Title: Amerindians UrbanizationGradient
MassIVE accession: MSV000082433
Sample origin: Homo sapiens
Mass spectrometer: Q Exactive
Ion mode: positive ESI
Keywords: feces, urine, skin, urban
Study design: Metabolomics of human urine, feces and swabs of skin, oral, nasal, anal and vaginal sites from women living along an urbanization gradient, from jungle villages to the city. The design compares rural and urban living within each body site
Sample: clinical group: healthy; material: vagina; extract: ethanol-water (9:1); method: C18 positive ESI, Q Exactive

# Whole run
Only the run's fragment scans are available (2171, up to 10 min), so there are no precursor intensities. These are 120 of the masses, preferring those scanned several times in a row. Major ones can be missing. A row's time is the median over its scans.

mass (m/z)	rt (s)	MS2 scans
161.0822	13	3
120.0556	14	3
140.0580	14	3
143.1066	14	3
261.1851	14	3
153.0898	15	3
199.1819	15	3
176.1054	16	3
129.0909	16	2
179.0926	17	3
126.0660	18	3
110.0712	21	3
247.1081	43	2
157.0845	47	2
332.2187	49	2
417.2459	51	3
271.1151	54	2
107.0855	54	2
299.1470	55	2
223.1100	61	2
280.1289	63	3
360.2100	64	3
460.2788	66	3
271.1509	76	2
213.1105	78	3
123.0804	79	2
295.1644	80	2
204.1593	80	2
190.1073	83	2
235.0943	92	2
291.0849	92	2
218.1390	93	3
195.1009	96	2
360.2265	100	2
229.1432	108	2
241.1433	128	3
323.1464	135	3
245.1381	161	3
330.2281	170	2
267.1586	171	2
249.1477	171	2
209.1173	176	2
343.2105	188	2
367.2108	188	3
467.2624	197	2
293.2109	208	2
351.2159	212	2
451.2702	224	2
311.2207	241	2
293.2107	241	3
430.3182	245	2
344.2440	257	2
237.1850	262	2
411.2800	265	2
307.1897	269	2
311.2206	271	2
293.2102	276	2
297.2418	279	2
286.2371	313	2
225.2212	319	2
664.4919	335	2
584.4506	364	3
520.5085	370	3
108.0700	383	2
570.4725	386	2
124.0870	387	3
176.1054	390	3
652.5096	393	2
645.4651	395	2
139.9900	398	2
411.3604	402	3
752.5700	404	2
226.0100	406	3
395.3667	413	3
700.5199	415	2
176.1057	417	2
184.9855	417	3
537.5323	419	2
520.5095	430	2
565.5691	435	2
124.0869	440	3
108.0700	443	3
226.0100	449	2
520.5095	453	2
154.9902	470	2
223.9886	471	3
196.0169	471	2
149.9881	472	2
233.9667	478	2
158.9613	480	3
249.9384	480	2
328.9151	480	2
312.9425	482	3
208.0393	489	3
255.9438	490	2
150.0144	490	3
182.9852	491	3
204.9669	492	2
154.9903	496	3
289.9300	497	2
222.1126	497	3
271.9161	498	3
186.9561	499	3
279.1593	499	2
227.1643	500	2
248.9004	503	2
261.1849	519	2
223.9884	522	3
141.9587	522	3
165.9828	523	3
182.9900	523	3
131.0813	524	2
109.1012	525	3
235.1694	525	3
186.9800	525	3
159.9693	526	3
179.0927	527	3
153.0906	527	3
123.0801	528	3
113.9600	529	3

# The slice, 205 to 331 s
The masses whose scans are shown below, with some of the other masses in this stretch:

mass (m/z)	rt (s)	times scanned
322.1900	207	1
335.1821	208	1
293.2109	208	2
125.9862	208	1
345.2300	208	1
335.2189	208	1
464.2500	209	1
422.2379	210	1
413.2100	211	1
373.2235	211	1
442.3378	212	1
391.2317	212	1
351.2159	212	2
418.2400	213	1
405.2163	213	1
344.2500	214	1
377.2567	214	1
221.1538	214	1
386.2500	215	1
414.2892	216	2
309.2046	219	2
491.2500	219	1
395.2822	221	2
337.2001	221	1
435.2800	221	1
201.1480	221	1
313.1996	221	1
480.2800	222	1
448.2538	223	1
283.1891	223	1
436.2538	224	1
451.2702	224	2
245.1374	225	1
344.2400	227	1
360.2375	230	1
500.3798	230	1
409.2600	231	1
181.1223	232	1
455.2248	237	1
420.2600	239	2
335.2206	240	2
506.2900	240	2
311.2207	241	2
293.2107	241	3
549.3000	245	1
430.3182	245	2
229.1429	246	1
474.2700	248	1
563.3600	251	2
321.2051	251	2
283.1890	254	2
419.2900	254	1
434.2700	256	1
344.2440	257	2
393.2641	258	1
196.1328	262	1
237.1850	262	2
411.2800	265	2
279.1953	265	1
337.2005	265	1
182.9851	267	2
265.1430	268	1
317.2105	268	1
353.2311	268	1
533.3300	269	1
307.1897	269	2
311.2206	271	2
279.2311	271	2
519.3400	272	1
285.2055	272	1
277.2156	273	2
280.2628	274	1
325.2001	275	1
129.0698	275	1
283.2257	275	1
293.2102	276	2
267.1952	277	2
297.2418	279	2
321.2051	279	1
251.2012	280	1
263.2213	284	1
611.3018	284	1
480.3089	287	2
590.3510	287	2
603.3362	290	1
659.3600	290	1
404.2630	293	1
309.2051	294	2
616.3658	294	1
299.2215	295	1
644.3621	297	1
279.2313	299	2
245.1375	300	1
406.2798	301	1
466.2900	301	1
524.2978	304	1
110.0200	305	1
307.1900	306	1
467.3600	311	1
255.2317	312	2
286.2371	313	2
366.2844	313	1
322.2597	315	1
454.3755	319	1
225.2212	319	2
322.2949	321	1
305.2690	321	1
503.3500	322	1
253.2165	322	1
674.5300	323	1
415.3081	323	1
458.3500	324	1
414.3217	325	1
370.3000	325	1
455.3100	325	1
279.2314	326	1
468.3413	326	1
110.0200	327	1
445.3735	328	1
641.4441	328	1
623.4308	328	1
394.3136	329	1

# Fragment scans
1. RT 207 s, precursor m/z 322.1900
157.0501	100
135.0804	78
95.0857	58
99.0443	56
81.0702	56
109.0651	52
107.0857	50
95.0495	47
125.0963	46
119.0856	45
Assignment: Small ions: 109.0651 C7H9O+, 107.0857 C8H11+, 99.0443 C5H7O2+, 95.0857 C7H11+, 81.0702 C6H9+.

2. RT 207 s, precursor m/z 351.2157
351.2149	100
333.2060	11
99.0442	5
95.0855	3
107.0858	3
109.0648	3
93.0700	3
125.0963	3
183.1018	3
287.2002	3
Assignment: Ion formula C20H31O5+; adduct and structure open. This scan alone may not settle the call.

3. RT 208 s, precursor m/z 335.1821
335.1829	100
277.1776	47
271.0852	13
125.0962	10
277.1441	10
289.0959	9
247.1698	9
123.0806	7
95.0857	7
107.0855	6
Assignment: Ion C17H28NaO5+, likely [M+Na]+ of C17H28O5; structure open. This ion alone may not settle the call.

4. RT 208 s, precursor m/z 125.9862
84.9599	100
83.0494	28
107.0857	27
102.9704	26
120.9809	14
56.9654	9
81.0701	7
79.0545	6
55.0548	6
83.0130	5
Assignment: Not annotated.

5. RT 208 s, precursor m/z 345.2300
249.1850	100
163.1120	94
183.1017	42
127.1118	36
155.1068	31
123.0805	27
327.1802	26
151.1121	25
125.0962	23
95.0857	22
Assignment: Formula candidates: C17H34N2O3P+, score 0.21. Small ions: 151.1121 C10H15O+, 95.0857 C7H11+.

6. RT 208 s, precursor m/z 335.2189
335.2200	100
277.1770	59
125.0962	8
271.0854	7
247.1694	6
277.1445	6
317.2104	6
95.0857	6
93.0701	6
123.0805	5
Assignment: Ion C18H32NaO4+, likely [M+Na]+ of C18H32O4; structure open. This scan alone may not settle the call.

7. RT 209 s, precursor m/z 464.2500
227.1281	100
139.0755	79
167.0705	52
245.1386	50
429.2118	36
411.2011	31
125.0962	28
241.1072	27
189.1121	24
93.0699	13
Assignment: Fragment formulas: 227.1281 C12H19O4+, 139.0755 C8H11O2+. Tentative composition C21H38NO10+.

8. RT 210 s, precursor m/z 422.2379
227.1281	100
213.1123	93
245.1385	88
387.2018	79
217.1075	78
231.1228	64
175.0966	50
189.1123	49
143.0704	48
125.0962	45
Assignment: Fragments: 245.1385 C12H21O5+, 227.1281 C12H19O4+, 213.1123 C11H17O4+. Tentative composition C19H36NO9+.

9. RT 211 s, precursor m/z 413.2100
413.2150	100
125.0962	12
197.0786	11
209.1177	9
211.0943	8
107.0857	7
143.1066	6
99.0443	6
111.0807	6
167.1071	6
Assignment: Small ions: 107.0857 C8H11+.

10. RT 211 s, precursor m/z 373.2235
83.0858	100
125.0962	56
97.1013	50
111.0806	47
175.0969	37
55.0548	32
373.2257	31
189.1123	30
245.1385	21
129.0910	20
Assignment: Peaks explained: 175.0969 C8H15O4+, 111.0806 C7H11O+, 97.1013 C7H13+, 83.0858 C6H11+. Tentative composition C19H33O7+.

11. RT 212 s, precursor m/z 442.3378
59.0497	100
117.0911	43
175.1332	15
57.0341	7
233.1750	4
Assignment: Fragment formulas: 117.0911 C6H13O2+, 59.0497 C3H7O+. [M+NH4]+ of C21H44O8, probably PPG (7), CC(O)COC(C)COC(C)COC(C)COC(C)COC(C)COC(C)CO. Likely class: Organooxygen compounds.
Candidates for C21H44O8 [M+NH4]+, with the chance of each: 85% PPG (7), CC(O)COC(C)COC(C)COC(C)COC(C)COC(C)COC(C)CO; 3% CC(O)COCC(C)OCC(C)OCC(C)OCC(C)OCC(C)OCC(C)O; 12% not listed

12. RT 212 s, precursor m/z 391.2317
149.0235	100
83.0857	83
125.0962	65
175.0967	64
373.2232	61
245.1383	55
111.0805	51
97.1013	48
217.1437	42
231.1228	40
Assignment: Assigned product ions: 373.2232 C19H33O7+, 175.0967 C8H15O4+, 149.0235 C8H5O3+, 83.0857 C6H11+. Tentative composition C19H35O8+.

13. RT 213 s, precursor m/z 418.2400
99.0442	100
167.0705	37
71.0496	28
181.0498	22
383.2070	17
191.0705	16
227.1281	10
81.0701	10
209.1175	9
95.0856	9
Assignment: Fragments: 167.0705 C9H11O3+, 99.0442 C5H7O2+. Ion C20H36NO8+, likely [M+NH4]+ of C20H32O8; structure open.

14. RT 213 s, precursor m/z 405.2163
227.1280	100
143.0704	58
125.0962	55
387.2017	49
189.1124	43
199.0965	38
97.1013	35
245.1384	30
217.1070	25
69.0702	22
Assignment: Formula candidates: C17H33N4O5S+, score 0.16. Small ions: 97.1013 C7H13+, 69.0702 C5H9+.

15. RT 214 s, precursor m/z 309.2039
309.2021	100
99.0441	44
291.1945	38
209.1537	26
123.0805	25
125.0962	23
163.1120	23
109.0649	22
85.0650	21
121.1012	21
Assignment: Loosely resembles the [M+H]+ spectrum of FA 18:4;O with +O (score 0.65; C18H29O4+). Formula candidates: C18H29O4+, score 0.89. If C18H29O4+: fragments: 291.1945 C18H27O3+, 209.1537 C13H21O2+, 163.1120 C11H15O+, 109.0649 C7H9O+, 99.0441 C5H7O2+, 85.0650 C5H9O+. Neutral losses: H2O to 291.1945.

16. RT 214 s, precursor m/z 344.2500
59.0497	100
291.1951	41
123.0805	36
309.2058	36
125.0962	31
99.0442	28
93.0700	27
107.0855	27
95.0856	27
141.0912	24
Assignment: Small ions: 107.0855 C8H11+, 95.0856 C7H11+, 93.0700 C7H9+, 59.0497 C3H7O+.

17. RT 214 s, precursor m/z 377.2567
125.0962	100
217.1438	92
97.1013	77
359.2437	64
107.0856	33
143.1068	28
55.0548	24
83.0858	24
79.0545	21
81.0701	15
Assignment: Formula candidates: C20H33N4O3+, score 0.46. Small ions: 107.0856 C8H11+, 97.1013 C7H13+, 83.0858 C6H11+, 79.0545 C6H7+, 55.0548 C4H7+.

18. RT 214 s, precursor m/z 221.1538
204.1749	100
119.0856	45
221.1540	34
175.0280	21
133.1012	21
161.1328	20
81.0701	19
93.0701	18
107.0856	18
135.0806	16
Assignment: Fragments: 161.1328 C12H17+, 119.0856 C9H11+, 93.0701 C7H9+, 81.0701 C6H9+. Ion C14H21O2+, likely [M+H]+ of C14H20O2; structure open.

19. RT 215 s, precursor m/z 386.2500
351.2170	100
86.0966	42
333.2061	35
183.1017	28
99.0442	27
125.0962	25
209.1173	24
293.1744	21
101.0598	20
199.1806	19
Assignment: Small ions: 86.0966 C5H12N+.

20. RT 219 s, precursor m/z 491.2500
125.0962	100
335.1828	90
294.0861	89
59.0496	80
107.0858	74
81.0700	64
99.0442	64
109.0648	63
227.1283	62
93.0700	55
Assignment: Tentative composition C24H35N4O7+. This spectrum alone may not be enough to confirm it.

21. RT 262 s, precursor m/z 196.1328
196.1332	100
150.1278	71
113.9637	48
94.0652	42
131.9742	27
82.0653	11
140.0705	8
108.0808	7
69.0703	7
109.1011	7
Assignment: Assigned product ions: 150.1278 C10H16N+, 140.0705 C7H10NO2+, 108.0808 C7H10N+, 94.0652 C6H8N+, 82.0653 C5H8N+, 69.0703 C5H9+. Ion formula C11H18NO2+; adduct and structure open.

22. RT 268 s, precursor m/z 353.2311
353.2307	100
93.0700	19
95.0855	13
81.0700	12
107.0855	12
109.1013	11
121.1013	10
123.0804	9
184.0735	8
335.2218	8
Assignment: Level 4: C20H33O5+.

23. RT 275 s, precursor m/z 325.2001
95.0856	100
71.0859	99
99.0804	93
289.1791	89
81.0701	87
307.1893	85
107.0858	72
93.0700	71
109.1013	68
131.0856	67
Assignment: Fragment formulas: 99.0804 C6H11O+, 95.0856 C7H11+, 81.0701 C6H9+, 71.0859 C5H11+. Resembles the [M+H-H2O]+ spectrum of FA 18:3;O2 (m/z 293.2111); the precursor differs by +O2. That gives C18H29O5+. The scaffold is a hypothesis.

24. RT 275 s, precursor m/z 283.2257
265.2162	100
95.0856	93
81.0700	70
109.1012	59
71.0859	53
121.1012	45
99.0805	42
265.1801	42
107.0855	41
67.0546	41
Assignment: Assigned product ions: 265.2162 C17H29O2+, 95.0856 C7H11+. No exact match. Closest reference: FA 16:1 ([M+H-H2O]+ 237.2213), shifted by +46.0055 (+CH2O2). Ion formula C17H31O3+. The link is tentative.

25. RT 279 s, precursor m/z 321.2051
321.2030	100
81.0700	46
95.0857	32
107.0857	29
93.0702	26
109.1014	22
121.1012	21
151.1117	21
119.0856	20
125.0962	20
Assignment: Assigned product ions: 95.0857 C7H11+, 81.0700 C6H9+. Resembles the [M+H-H2O]+ spectrum of FA 18:3;O2 (m/z 293.2111); the precursor differs by +CO. Ion formula C19H29O4+. The scaffold is a hypothesis.

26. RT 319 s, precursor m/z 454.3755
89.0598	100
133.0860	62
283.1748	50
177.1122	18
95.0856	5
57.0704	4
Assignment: Fragment formulas: 283.1748 C12H27O7+, 89.0598 C4H9O2+. Ion C23H52NO7+, likely [M+NH4]+ of C23H48O7; structure open. Likely class: Organooxygen compounds.
Candidates for C23H48O7 [M+NH4]+, with the chance of each: 13% CCCCCCCCCCCOCCOCCOCCOCCOCCOCCO; 11% CCCCCCCCCC(C)OCCOCCOCCOCCOCCOCCO (in silico); 3% CCCCCCC(CCCC)OCCOCCOCCOCCOCCOCCO; 3% CCCCCCCCC(CC)OCCOCCOCCOCCOCCOCCO (in silico); 70% not listed

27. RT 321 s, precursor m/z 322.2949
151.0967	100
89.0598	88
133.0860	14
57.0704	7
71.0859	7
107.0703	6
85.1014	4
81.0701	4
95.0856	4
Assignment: Peaks explained: 151.0967 C6H15O4+, 71.0859 C5H11+, 57.0704 C4H9+. Likely 2-[2-(2-undecoxyethoxy)ethoxy]ethanol, CCCCCCCCCCCOCCOCCOCCO or a close isomer (C17H36O4, [M+NH4]+). Likely class: Organooxygen compounds.

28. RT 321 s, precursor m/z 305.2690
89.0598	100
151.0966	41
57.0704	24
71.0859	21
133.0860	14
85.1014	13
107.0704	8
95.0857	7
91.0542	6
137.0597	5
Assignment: Appears at about the same time as scan 27, and together they fit one molecule, C17H36O4, as [M+NH4]+ there and [M+H]+ here. Assigned ions: 151.0966 C6H15O4+, 71.0859 C5H11+, 57.0704 C4H9+. [M+H]+ of C17H36O4; a weak lead is 2-[2-(2-undecoxyethoxy)ethoxy]ethanol, CCCCCCCCCCCOCCOCCOCCO or something close to it. Likely class: Organooxygen compounds.

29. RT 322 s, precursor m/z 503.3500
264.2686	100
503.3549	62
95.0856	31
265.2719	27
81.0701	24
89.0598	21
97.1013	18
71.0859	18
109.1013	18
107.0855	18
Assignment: Formula candidates: C26H51N2O5S+, score 0.16. Small ions: 97.1013 C7H13+, 95.0856 C7H11+, 89.0598 C4H9O2+, 81.0701 C6H9+, 71.0859 C5H11+.

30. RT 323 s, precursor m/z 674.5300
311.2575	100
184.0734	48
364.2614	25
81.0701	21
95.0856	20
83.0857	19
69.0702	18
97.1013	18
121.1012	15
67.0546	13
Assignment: Small ions: 97.1013 C7H13+, 95.0856 C7H11+, 83.0857 C6H11+, 81.0701 C6H9+, 69.0702 C5H9+.

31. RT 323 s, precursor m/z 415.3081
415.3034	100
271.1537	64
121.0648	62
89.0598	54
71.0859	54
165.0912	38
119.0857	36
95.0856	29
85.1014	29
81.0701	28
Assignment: Tentative composition C23H43O6+. This ion alone may not settle the call.

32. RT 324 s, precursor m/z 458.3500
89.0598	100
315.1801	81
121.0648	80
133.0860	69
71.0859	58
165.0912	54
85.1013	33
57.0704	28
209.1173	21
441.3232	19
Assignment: Fragments: 315.1801 C16H27O6+, 121.0648 C8H9O+, 71.0859 C5H11+. Ion C25H48NO6+, likely [M+NH4]+ of C25H44O6; structure open. Likely class: Benzene and substituted derivatives.
Candidates for C25H44O6 [M+NH4]+, with the chance of each: 28% CCCCCCC(C)(C)c1ccc(OCCOCCOCCOCCOCCO)cc1; 14% CCCCCCCCCc1ccc(OCCOCCOCCOCCOCCO)cc1; 58% not listed

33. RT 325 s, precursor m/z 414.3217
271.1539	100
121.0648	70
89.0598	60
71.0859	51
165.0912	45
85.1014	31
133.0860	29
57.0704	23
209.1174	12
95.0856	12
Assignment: Assigned product ions: 271.1539 C14H23O5+, 165.0912 C10H13O2+, 121.0648 C8H9O+, 71.0859 C5H11+. [M+NH4]+ of C23H40O5; a weak lead is nonoxynol 4, CCCCCCCCCc1ccc(OCCOCCOCCOCCO)cc1 or something close to it.

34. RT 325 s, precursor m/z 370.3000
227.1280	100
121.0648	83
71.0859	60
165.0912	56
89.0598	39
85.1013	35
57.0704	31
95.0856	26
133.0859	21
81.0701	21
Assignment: Small ions: 95.0856 C7H11+, 89.0598 C4H9O2+, 85.1013 C6H13+, 71.0859 C5H11+, 57.0704 C4H9+.

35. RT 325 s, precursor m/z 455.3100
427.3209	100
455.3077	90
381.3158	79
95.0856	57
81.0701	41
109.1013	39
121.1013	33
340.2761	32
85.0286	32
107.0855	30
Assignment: Small ions: 109.1013 C8H13+, 107.0855 C8H11+, 95.0856 C7H11+, 85.0286 C4H5O2+, 81.0701 C6H9+.

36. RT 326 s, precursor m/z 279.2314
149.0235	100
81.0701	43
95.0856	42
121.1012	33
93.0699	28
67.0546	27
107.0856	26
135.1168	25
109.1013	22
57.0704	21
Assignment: Assigned product ions: 95.0856 C7H11+, 81.0701 C6H9+. Ion formula C18H31O2+; adduct and structure open. Likely class: Fatty Acyls.

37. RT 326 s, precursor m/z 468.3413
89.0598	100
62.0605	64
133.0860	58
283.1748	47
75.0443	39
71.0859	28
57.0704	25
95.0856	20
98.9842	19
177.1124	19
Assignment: Peaks explained: 75.0443 C3H7O2+, 71.0859 C5H11+, 62.0605 C2H8NO+. Tentatively the lipid LPE O-18:0 (C23H50NO6P, [M+H]+).

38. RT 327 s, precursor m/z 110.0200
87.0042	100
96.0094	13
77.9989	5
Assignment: Reads as inorganic or metal-containing ion. This scan alone may not settle the call.

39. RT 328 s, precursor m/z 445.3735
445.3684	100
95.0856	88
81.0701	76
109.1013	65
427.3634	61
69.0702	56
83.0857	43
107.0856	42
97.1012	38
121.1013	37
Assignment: Formula candidates: C23H49N4O4+, score 0.18. Neutral losses: H2O to 427.3634. Small ions: 109.1013 C8H13+, 95.0856 C7H11+, 83.0857 C6H11+, 81.0701 C6H9+, 69.0702 C5H9+.

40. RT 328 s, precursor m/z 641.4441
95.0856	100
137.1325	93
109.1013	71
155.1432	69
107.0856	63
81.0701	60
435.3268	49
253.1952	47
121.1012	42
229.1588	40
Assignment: Tentative composition C39H61O7+. This ion alone may not settle the call.

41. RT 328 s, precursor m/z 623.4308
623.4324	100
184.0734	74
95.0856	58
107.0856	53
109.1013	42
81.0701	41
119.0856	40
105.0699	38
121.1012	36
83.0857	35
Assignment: Formula candidates: C39H59O6+, score 0.70; C32H64O9P+, score 0.24. The first would be C39H58O6 as [M+H]+. If C39H59O6+: fragment formulas: 109.1013 C8H13+, 107.0856 C8H11+, 95.0856 C7H11+, 81.0701 C6H9+.

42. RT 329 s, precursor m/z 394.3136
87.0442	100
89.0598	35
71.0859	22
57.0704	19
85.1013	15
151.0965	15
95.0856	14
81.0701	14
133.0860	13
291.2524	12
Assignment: Tentative composition C20H44NO6+.
Candidates for C20H40O6 [M+NH4]+, with the chance of each: 27% methyl 3-[2-[2-(2-decoxyethoxy)ethoxy]ethoxy]propanoate, CCCCCCCCCCOCCOCCOCCOCCC(=O)OC; 3% 4-[2-[2-(2-decoxyethoxy)ethoxy]ethoxy]butanoic acid, CCCCCCCCCCOCCOCCOCCOCCCC(=O)O; 70% not listed

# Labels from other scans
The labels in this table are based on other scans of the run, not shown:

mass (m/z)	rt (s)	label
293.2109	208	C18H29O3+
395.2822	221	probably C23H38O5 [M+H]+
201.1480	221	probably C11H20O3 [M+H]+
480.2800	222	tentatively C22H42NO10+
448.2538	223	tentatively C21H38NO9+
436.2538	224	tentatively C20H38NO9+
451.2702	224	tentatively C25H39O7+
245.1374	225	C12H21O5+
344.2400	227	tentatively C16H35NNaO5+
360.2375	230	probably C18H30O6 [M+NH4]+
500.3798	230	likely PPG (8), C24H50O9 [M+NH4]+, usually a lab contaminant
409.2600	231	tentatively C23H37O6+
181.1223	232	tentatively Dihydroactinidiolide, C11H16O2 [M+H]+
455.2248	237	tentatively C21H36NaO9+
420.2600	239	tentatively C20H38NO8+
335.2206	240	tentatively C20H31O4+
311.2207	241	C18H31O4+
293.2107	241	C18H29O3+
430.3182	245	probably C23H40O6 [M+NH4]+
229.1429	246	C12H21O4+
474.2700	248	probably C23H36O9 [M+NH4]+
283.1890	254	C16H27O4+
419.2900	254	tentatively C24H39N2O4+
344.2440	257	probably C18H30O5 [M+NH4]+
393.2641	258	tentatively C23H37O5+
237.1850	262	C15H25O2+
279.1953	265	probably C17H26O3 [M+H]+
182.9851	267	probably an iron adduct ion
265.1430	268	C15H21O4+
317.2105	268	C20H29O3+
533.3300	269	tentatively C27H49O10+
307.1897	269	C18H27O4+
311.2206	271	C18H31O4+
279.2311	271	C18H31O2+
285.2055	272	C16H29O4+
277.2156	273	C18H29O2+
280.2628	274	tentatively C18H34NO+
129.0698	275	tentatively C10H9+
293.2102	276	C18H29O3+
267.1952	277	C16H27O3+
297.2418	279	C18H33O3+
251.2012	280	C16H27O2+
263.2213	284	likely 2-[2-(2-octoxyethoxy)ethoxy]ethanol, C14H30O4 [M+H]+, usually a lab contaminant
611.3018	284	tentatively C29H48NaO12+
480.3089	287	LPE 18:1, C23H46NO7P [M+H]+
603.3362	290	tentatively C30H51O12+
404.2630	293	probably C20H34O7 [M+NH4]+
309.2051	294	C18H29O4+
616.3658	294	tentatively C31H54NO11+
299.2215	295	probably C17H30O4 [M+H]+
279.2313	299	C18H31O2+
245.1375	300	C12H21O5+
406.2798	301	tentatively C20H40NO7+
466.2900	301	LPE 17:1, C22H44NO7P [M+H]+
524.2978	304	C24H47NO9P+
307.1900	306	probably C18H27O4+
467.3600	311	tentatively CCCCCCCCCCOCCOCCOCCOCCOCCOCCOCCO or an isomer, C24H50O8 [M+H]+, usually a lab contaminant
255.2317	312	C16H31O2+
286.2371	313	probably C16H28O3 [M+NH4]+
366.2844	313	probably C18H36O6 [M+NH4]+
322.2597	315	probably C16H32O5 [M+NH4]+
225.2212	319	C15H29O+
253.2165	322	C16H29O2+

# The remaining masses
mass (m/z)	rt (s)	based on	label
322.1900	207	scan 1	not assigned
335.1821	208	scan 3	probably C17H28O5 [M+Na]+
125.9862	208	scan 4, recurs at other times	not assigned (perhaps background, or a peak's tail)
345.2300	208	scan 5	not assigned
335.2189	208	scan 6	probably C18H32O4 [M+Na]+
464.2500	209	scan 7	tentatively C21H38NO10+
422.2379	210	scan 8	tentatively C19H36NO9+
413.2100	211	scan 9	not assigned
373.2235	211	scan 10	tentatively C19H33O7+
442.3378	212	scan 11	likely PPG (7), C21H44O8 [M+NH4]+, usually a lab contaminant
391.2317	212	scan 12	tentatively C19H35O8+
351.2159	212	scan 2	probably C20H31O5+
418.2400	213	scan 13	probably C20H32O8 [M+NH4]+
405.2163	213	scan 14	not assigned
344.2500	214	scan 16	not assigned
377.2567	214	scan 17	not assigned
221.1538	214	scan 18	probably C14H20O2 [M+H]+
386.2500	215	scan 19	not assigned
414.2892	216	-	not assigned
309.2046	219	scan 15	not assigned
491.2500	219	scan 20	tentatively C24H35N4O7+
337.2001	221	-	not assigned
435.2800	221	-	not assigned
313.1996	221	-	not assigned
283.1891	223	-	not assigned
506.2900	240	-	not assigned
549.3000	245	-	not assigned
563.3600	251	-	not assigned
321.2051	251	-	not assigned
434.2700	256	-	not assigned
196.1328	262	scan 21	C11H18NO2+
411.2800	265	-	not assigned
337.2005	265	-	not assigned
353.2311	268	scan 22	C20H33O5+
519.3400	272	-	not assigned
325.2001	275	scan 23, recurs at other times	C18H29O5+ (perhaps background, or a peak's tail)
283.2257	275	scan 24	C17H31O3+
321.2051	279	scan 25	C19H29O4+
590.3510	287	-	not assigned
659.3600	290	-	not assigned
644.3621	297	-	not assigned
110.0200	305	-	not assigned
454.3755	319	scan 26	probably C23H48O7 [M+NH4]+, in a PEG-type series, so probably a contaminant
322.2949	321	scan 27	likely 2-[2-(2-undecoxyethoxy)ethoxy]ethanol or an isomer, C17H36O4 [M+NH4]+, usually a lab contaminant
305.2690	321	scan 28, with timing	probably [M+H]+ of the molecule that gives 322.2949 (likely 2-[2-(2-undecoxyethoxy)ethoxy]ethanol or an isomer), usually a lab contaminant
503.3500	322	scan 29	not assigned
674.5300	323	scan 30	not assigned
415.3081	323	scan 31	tentatively C23H43O6+
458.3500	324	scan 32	probably C25H44O6 [M+NH4]+
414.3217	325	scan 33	tentatively nonoxynol 4 or an isomer, C23H40O5 [M+NH4]+, usually a lab contaminant
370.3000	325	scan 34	not assigned
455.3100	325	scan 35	not assigned
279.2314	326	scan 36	C18H31O2+
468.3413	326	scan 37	tentatively LPE O-18:0, C23H50NO6P [M+H]+
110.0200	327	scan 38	probably an inorganic or metal-containing ion
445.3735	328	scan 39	not assigned
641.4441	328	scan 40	tentatively C39H61O7+
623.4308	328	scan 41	not assigned
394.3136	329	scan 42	tentatively C20H44NO6+

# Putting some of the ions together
- At 321 s, 2 masses probably come from one molecule, likely 2-[2-(2-undecoxyethoxy)ethoxy]ethanol or an isomer (C17H36O4), usually a lab contaminant: 322.2949 [M+NH4]+ and 305.2690 [M+H]+.